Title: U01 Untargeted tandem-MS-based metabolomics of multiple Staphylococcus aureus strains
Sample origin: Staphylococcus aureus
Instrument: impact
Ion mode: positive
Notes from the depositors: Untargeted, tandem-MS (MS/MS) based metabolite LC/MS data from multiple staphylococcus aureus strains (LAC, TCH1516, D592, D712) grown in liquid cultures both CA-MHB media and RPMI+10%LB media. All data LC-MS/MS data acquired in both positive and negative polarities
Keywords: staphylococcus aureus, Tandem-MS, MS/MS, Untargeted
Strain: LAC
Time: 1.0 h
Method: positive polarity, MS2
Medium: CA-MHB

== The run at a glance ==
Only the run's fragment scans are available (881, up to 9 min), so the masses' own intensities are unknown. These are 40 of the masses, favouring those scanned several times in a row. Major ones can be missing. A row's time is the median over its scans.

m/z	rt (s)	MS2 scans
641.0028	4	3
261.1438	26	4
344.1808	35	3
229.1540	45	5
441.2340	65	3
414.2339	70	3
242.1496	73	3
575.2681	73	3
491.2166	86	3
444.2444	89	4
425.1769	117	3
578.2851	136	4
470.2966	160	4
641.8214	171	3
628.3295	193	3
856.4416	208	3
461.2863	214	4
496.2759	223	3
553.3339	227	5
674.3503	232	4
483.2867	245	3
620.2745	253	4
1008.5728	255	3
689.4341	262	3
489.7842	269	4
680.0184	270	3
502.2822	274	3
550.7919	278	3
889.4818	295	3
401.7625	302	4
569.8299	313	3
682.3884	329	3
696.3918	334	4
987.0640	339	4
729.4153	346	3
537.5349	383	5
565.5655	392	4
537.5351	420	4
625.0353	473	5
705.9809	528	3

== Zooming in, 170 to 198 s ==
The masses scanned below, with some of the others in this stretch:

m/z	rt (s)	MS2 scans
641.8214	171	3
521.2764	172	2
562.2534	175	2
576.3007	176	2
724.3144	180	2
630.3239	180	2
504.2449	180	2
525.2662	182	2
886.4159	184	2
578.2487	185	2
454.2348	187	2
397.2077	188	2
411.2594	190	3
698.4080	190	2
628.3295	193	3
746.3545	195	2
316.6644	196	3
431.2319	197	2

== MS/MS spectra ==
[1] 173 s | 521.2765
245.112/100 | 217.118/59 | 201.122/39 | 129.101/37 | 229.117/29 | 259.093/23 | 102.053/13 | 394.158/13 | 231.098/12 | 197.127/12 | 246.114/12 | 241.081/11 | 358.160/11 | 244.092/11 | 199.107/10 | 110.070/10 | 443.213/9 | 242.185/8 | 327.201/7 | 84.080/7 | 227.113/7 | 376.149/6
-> Small ions: 84.080 C5H10N+.

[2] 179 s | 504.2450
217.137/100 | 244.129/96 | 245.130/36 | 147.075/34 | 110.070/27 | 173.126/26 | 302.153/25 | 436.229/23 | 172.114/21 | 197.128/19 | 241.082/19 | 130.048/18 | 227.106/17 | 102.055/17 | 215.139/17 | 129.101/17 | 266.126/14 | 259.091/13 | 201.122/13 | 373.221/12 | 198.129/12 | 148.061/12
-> Small ions: 147.075 C5H11N2O3+, 102.055 C4H8NO2+.

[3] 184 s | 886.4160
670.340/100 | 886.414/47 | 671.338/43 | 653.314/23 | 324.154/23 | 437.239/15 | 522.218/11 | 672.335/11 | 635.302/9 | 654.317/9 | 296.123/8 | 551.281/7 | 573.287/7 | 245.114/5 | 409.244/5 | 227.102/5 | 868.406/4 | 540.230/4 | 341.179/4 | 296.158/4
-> C37H60N9O16+; most likely C37H59N9O16 as [M+H]+. No structure assigned. (p = 0.80).
Peaks:
  868.406: C37H58N9O15+ (H2O lost)
  886.414: C37H60N9O16+ (precursor)

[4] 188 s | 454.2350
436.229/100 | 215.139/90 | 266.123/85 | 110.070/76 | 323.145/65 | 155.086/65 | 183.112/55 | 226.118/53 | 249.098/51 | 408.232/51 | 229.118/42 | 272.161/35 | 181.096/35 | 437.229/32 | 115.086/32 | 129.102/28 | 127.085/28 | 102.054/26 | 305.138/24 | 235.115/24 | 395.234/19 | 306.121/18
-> Small ions: 115.086 C5H11N2O+, 102.054 C4H8NO2+. Ranked ion formulas (unconfirmed): C18H36N3O10+ 0.09.

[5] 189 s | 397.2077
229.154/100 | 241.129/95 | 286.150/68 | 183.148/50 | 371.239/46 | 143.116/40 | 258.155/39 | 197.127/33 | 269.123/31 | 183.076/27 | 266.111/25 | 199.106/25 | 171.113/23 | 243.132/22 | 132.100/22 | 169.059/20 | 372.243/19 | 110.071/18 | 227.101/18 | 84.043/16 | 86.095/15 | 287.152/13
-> C18H29N4O6+; most likely C18H28N4O6 as [M+H]+. No structure assigned. (p = 0.89).
Peaks:
  84.043: C4H6NO+
  110.071: C5H8N3+
  132.100: C6H14NO2+
  143.116: C7H15N2O+
  169.059: C7H9N2O3+
  171.113: C8H15N2O2+
  183.076: C8H11N2O3+
  183.148: C10H19N2O+
  197.127: C10H17N2O2+
  199.106: C9H15N2O3+
  227.101: C10H15N2O4+
  229.154: C11H21N2O3+
  241.129: C10H17N4O3+
  266.111: C12H16N3O4+
  269.123: C11H17N4O4+

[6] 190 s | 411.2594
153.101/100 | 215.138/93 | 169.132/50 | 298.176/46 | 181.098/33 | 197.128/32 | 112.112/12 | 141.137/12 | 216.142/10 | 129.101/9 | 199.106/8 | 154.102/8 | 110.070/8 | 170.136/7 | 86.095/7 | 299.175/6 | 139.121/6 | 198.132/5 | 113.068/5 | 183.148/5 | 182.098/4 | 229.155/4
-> C20H35N4O5+; most likely C20H34N4O5 as [M+H]+. No structure assigned. (p = 0.86).
Peaks:
  86.095: C5H12N+
  110.070: C5H8N3+
  112.112: C7H14N+
  129.101: C6H13N2O+
  139.121: C8H15N2+
  141.137: C8H17N2+
  153.101: C8H13N2O+
  169.132: C9H17N2O+
  181.098: C9H13N2O2+
  183.148: C10H19N2O+
  197.128: C10H17N2O2+
  199.106: C9H15N2O3+
  215.138: C10H19N2O3+
  298.176: C14H24N3O4+
  299.175: C18H23N2O2+

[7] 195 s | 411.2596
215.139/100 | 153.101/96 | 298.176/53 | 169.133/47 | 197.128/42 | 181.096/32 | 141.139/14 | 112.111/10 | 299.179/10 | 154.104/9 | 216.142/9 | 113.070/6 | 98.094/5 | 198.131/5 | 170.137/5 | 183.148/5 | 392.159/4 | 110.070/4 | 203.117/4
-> C20H35N4O5+; most likely C20H34N4O5 as [M+H]+. No structure assigned. (p = 0.87).
Peaks:
  110.070: C5H8N3+
  112.111: C7H14N+
  113.070: C5H9N2O+
  141.139: C8H17N2+
  153.101: C8H13N2O+
  169.133: C9H17N2O+
  181.096: C9H13N2O2+
  183.148: C10H19N2O+
  197.128: C10H17N2O2+
  203.117: C12H15N2O+
  215.139: C10H19N2O3+
  298.176: C14H24N3O4+

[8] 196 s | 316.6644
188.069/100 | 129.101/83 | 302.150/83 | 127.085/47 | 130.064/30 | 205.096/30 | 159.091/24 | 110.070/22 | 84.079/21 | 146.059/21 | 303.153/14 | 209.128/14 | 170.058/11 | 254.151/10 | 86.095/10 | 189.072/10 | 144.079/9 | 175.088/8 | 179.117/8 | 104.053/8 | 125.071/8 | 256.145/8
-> Small ions: 86.095 C5H12N+.

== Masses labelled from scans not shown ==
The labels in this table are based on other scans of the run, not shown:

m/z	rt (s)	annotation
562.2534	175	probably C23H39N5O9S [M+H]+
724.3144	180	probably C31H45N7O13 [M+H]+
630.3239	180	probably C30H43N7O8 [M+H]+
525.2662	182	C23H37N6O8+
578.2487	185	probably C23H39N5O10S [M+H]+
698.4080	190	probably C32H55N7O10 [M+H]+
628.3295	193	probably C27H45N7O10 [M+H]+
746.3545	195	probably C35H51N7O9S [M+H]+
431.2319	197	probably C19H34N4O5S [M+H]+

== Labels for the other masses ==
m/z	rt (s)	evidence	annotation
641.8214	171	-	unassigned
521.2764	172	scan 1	unassigned
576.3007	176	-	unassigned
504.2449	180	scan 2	unassigned
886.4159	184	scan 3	probably C37H59N9O16 [M+H]+
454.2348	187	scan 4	unassigned
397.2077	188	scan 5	probably C18H28N4O6 [M+H]+
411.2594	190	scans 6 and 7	probably C20H34N4O5 [M+H]+
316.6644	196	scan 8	unassigned